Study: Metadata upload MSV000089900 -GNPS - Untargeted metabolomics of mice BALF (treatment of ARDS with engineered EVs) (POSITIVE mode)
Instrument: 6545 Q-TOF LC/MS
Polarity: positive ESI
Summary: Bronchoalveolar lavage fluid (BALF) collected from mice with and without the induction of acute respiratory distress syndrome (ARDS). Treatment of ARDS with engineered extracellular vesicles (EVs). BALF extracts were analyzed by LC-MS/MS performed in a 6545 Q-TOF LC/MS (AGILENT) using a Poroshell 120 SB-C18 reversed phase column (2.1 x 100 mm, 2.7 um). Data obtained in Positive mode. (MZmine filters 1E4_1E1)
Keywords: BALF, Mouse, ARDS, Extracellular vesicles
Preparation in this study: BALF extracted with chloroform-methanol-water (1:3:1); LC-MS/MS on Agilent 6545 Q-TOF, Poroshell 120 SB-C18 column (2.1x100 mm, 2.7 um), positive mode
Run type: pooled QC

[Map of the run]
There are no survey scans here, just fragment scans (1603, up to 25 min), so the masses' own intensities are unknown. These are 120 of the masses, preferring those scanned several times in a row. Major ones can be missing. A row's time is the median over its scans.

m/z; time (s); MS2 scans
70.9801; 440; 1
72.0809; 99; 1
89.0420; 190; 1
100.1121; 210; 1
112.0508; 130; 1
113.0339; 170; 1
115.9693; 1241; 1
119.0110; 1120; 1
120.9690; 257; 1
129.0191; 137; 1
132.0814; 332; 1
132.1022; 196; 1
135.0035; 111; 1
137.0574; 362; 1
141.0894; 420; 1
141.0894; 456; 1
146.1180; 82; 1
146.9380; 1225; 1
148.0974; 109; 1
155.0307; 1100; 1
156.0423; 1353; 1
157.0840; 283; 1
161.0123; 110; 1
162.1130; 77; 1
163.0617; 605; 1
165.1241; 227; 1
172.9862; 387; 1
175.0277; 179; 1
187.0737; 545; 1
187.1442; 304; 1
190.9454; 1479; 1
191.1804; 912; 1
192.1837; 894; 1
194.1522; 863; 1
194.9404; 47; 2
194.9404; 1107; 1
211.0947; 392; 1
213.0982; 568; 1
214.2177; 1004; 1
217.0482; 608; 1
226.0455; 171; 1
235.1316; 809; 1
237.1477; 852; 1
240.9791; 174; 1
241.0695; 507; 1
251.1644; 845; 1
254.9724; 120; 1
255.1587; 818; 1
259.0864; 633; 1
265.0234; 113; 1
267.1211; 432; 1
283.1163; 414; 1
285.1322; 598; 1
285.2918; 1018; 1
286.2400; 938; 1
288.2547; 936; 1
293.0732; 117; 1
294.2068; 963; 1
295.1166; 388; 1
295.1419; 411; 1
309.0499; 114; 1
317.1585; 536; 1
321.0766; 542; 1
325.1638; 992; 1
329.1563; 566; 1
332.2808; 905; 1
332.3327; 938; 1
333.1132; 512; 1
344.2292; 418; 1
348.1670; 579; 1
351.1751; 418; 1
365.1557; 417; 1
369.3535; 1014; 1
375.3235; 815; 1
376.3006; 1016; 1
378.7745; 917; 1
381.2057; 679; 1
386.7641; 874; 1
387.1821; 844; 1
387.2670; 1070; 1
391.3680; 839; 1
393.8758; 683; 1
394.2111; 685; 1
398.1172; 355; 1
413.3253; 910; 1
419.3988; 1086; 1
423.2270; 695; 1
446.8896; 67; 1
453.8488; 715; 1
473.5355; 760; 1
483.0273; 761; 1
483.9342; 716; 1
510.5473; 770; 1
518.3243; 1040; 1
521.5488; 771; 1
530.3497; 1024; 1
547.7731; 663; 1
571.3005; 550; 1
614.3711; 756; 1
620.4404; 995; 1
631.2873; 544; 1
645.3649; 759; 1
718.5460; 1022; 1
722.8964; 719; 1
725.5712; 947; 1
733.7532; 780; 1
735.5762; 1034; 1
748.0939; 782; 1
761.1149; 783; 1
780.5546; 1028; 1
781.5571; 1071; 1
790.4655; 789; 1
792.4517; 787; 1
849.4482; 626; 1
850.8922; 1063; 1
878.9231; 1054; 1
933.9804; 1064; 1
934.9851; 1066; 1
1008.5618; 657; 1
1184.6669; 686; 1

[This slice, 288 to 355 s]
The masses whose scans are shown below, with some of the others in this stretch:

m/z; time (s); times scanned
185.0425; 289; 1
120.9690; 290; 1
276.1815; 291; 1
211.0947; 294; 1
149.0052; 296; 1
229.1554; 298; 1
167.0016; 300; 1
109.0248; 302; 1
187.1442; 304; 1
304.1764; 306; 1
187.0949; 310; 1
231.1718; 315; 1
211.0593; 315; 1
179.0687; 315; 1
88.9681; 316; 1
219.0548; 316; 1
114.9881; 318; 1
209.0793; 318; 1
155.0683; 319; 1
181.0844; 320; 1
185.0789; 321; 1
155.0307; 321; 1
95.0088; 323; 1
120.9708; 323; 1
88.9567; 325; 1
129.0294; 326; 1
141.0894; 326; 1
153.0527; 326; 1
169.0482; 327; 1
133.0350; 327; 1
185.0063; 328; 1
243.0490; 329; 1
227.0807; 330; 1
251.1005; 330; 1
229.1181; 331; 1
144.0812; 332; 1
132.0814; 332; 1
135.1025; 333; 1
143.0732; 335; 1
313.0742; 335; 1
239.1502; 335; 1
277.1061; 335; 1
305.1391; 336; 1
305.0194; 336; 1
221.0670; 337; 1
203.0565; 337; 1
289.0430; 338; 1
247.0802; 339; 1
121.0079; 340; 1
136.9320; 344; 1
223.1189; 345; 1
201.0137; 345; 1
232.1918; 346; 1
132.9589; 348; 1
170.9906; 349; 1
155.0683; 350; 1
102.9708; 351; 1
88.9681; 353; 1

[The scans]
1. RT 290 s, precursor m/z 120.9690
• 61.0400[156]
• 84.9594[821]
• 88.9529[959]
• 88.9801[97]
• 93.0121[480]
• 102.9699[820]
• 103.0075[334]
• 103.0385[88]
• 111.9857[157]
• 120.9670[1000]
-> Reads as inorganic or metal-containing ion.

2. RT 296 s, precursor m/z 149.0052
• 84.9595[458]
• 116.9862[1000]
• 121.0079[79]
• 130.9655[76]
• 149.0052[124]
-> Reads as inorganic or metal-containing ion.

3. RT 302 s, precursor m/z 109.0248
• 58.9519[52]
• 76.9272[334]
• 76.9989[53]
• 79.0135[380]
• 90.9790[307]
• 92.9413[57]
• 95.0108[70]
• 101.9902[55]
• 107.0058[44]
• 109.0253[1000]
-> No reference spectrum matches. No confident formula. Losses from the precursor: CH2O to 79.0135, CH4O to 76.9989.

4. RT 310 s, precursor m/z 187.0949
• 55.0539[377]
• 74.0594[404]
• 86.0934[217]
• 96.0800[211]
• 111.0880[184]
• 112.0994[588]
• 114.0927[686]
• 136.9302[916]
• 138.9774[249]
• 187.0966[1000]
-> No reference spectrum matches. No confident formula.

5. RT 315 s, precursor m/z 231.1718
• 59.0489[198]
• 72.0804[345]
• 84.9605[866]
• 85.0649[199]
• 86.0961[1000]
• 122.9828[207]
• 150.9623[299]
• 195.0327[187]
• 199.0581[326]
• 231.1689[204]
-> Likely formula C11H22N2O3 ([M+H]+, ion C11H23N2O3+). Much of the strong signal is not assigned to this ion.

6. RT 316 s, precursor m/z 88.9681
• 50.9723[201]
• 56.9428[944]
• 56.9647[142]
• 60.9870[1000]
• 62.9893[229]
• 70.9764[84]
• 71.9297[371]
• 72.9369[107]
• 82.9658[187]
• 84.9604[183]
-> Reads as inorganic or metal-containing ion.

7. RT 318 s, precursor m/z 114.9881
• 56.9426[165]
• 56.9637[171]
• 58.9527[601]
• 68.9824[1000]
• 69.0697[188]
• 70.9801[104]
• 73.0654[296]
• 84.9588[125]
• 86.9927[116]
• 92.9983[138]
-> Reads as inorganic or metal-containing ion.

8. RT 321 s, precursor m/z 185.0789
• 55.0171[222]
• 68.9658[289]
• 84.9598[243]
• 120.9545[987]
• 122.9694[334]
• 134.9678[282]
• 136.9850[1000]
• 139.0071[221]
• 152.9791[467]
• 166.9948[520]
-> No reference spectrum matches. No confident formula.

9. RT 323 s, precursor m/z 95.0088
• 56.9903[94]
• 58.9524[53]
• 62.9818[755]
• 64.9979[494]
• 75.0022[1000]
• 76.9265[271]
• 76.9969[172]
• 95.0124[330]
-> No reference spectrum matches. No confident formula. Losses from the precursor: H2O to 76.9969, HF to 75.0022, CH2O to 64.9979, CH4O to 62.9818.

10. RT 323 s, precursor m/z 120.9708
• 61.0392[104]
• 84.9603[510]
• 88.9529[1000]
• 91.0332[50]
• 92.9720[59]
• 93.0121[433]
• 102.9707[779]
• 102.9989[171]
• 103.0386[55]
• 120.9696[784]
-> Reads as inorganic or metal-containing ion.

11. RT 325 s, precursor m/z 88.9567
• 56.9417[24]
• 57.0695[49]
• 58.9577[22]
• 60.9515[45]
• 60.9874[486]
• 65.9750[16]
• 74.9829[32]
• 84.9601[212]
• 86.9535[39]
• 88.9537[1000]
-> Reads as inorganic or metal-containing ion.

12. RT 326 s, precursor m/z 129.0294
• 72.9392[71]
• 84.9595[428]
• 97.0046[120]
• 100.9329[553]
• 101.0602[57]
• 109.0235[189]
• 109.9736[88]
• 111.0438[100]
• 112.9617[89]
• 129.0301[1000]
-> Reads as inorganic or metal-containing ion. A better scan would help confirm this.

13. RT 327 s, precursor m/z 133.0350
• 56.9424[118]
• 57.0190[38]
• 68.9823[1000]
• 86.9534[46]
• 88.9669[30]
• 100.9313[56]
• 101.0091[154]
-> Probably not a sample metabolite as such: magnesium adduct ion, MgC3H9O4+.

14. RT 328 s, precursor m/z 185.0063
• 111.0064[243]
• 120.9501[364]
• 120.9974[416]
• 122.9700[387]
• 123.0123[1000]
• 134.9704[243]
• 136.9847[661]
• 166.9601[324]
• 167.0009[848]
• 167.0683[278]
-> Reads as inorganic or metal-containing ion. A better scan would help confirm this.

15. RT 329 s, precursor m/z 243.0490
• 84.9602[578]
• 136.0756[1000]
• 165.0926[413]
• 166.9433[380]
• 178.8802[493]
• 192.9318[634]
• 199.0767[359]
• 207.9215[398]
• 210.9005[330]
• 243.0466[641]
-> Reads as inorganic or metal-containing ion.

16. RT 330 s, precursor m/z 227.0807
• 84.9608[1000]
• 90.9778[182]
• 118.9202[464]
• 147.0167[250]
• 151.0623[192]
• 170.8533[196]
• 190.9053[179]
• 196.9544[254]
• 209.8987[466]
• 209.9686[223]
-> Best ion formula, uncertain: C11H12N2NaO2+. A better scan would help confirm this. Much of the strong signal is not assigned to this ion.

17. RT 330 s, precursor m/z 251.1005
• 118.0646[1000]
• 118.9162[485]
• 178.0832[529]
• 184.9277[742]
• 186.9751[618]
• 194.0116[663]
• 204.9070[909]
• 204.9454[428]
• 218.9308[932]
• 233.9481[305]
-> Best ion formula, uncertain: C10H16N2NaO4+. Another ion of the same compound would help confirm this. Much of the strong signal is not assigned to this ion.

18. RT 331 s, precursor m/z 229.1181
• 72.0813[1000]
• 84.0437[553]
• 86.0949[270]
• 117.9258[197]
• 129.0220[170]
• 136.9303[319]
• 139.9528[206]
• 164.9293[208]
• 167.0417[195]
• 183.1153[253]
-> Ion formula C10H17N2O4+; adduct and structure open. A better scan would help confirm this.

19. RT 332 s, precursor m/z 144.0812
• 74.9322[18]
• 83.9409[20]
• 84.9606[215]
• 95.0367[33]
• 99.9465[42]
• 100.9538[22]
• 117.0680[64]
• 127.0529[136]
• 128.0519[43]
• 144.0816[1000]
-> Ion formula C10H10N+; adduct and structure open.

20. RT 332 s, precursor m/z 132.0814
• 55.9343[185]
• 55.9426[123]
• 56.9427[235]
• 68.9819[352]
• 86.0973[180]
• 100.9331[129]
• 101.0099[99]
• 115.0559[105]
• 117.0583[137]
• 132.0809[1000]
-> Ion formula C9H10N+; adduct and structure open.

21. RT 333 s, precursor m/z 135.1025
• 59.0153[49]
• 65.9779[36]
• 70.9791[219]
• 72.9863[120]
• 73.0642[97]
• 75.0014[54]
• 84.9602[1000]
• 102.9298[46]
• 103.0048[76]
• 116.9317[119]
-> Best ion formula, uncertain: C6H15O3+. Much of the strong signal is not assigned to this ion.

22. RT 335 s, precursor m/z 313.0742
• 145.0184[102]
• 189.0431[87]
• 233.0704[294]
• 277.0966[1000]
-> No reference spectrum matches. Ranked ion formulas (unconfirmed): C17H14ClN2O2+ 0.19. Losses from the precursor: HCl to 277.0966.

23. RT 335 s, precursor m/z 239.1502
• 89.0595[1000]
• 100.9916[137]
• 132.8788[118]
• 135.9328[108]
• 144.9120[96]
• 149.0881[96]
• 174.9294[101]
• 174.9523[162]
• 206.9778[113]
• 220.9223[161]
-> Best ion formula, uncertain: C10H23O6+.
Fragment ions: m/z 89.0595 C4H9O2+
Possible structures for C10H22O6 [M+H]+ (probability): pentaethylene glycol, OCCOCCOCCOCCOCCO (0.44); something else (0.56)

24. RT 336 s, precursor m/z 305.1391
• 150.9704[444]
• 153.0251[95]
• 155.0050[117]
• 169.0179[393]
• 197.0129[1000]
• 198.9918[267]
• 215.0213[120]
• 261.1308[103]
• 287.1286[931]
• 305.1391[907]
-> Best ion formula, uncertain: C17H21O5+. Much of the strong signal is not assigned to this ion.

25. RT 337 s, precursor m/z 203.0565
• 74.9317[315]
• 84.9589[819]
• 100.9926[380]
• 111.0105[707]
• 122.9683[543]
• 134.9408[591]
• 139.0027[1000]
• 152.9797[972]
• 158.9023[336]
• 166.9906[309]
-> Best ion formula, uncertain: C8H11O6+. A better scan would help confirm this. Much of the strong signal is not assigned to this ion.

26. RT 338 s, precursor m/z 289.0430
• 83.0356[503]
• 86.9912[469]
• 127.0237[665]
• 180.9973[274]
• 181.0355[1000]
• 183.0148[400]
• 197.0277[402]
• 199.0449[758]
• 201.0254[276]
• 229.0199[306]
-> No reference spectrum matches. Ranked ion formulas (unconfirmed): C8H9N4O8+ 0.48. Losses from the precursor: C2H4O2 to 229.0199.

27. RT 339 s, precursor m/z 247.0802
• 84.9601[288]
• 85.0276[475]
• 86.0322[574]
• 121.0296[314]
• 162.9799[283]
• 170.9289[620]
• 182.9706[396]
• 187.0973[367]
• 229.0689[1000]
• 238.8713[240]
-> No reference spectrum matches. No confident formula. Losses from the precursor: H2O to 229.0689.

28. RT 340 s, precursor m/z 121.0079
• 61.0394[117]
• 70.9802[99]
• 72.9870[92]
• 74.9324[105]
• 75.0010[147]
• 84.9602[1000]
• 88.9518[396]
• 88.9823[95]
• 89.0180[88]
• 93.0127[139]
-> Reads as inorganic or metal-containing ion. A better scan would help confirm this.

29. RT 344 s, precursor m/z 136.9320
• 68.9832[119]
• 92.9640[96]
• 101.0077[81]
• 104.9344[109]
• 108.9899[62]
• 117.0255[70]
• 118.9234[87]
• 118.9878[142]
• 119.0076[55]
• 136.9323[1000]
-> Reads as inorganic or metal-containing ion.

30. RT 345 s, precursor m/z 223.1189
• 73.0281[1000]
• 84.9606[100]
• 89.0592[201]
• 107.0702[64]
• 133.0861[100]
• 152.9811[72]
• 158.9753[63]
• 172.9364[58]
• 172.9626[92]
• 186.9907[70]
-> Likely formula C9H18O6 ([M+H]+, ion C9H19O6+). A better scan would help confirm this.
Fragment ions: m/z 133.0861 C6H13O3+ (loss of C3H6O3); m/z 107.0702 C4H11O3+; m/z 89.0592 C4H9O2+; m/z 73.0281 C3H5O2+

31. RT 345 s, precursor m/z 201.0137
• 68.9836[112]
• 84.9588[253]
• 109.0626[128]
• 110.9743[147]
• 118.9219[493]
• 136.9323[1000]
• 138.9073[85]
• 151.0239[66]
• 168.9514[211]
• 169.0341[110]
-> Reads as inorganic or metal-containing ion.

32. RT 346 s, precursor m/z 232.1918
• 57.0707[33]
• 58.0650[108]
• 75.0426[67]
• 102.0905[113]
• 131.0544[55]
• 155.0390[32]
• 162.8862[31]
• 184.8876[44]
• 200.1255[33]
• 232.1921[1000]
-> Best ion formula, uncertain: C12H26NO3+.

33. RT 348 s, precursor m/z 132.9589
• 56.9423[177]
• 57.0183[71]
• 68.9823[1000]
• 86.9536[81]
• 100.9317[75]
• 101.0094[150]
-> Reads as inorganic or metal-containing ion.

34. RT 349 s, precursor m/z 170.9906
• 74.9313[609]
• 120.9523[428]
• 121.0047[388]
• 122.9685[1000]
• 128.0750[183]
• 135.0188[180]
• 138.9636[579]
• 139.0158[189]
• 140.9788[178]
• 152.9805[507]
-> Reads as inorganic or metal-containing ion.

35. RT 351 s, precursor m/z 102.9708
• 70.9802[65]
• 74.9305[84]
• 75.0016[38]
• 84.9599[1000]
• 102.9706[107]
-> Reads as inorganic or metal-containing ion.

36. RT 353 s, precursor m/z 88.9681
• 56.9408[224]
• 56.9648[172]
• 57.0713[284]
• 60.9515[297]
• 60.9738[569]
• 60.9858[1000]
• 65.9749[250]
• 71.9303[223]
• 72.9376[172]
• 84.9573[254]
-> Reads as inorganic or metal-containing ion.

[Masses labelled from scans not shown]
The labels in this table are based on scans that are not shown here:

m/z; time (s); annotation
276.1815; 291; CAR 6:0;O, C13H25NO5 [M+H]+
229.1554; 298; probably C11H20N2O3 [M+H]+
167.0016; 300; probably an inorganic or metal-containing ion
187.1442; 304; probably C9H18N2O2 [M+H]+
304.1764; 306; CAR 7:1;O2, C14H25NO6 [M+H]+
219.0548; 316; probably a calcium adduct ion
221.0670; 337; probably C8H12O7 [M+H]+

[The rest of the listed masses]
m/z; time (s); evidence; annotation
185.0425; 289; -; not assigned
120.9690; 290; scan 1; probably an inorganic or metal-containing ion
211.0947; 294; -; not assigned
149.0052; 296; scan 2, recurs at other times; probably an inorganic or metal-containing ion (perhaps background, or a peak's tail)
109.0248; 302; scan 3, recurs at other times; not assigned (perhaps background, or a peak's tail)
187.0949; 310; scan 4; not assigned
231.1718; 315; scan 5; probably C11H22N2O3 [M+H]+ (the spectrum may be mixed)
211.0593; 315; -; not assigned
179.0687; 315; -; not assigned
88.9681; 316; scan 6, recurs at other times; probably an inorganic or metal-containing ion (perhaps background, or a peak's tail)
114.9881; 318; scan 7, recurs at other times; probably an inorganic or metal-containing ion (perhaps background, or a peak's tail)
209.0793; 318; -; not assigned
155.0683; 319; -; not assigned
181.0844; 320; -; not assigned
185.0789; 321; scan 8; not assigned
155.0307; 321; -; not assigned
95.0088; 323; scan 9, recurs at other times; not assigned (perhaps background, or a peak's tail)
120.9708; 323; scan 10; probably an inorganic or metal-containing ion
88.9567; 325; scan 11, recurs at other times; probably an inorganic or metal-containing ion (perhaps background, or a peak's tail)
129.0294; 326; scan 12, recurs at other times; probably an inorganic or metal-containing ion (perhaps background, or a peak's tail)
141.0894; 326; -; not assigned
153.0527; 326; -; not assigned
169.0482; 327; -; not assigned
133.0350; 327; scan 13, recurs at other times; probably a magnesium adduct ion (perhaps background, or a peak's tail)
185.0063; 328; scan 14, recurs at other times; probably an inorganic or metal-containing ion (perhaps background, or a peak's tail)
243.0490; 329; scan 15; probably an inorganic or metal-containing ion
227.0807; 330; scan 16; tentatively C11H12N2NaO2+ (the spectrum may be mixed)
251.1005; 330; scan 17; tentatively C10H16N2NaO4+ (the spectrum may be mixed)
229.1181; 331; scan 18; probably C10H17N2O4+
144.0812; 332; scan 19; probably C10H10N+
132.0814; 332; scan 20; probably C9H10N+
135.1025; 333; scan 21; tentatively C6H15O3+ (the spectrum may be mixed)
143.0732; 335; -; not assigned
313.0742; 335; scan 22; not assigned
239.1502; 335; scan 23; tentatively C10H23O6+
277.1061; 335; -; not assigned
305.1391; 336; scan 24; tentatively C17H21O5+ (the spectrum may be mixed)
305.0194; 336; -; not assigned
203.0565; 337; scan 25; tentatively C8H11O6+ (the spectrum may be mixed)
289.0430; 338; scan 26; not assigned
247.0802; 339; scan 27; not assigned
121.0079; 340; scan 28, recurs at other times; probably an inorganic or metal-containing ion (perhaps background, or a peak's tail)
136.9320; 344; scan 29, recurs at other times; probably an inorganic or metal-containing ion (perhaps background, or a peak's tail)
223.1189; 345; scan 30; probably C9H18O6 [M+H]+
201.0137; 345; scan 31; probably an inorganic or metal-containing ion
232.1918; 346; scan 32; tentatively C12H26NO3+
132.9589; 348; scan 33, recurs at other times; probably an inorganic or metal-containing ion (perhaps background, or a peak's tail)
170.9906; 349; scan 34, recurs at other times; probably an inorganic or metal-containing ion (perhaps background, or a peak's tail)
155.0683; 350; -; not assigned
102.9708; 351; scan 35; probably an inorganic or metal-containing ion
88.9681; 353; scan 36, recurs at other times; probably an inorganic or metal-containing ion (perhaps background, or a peak's tail)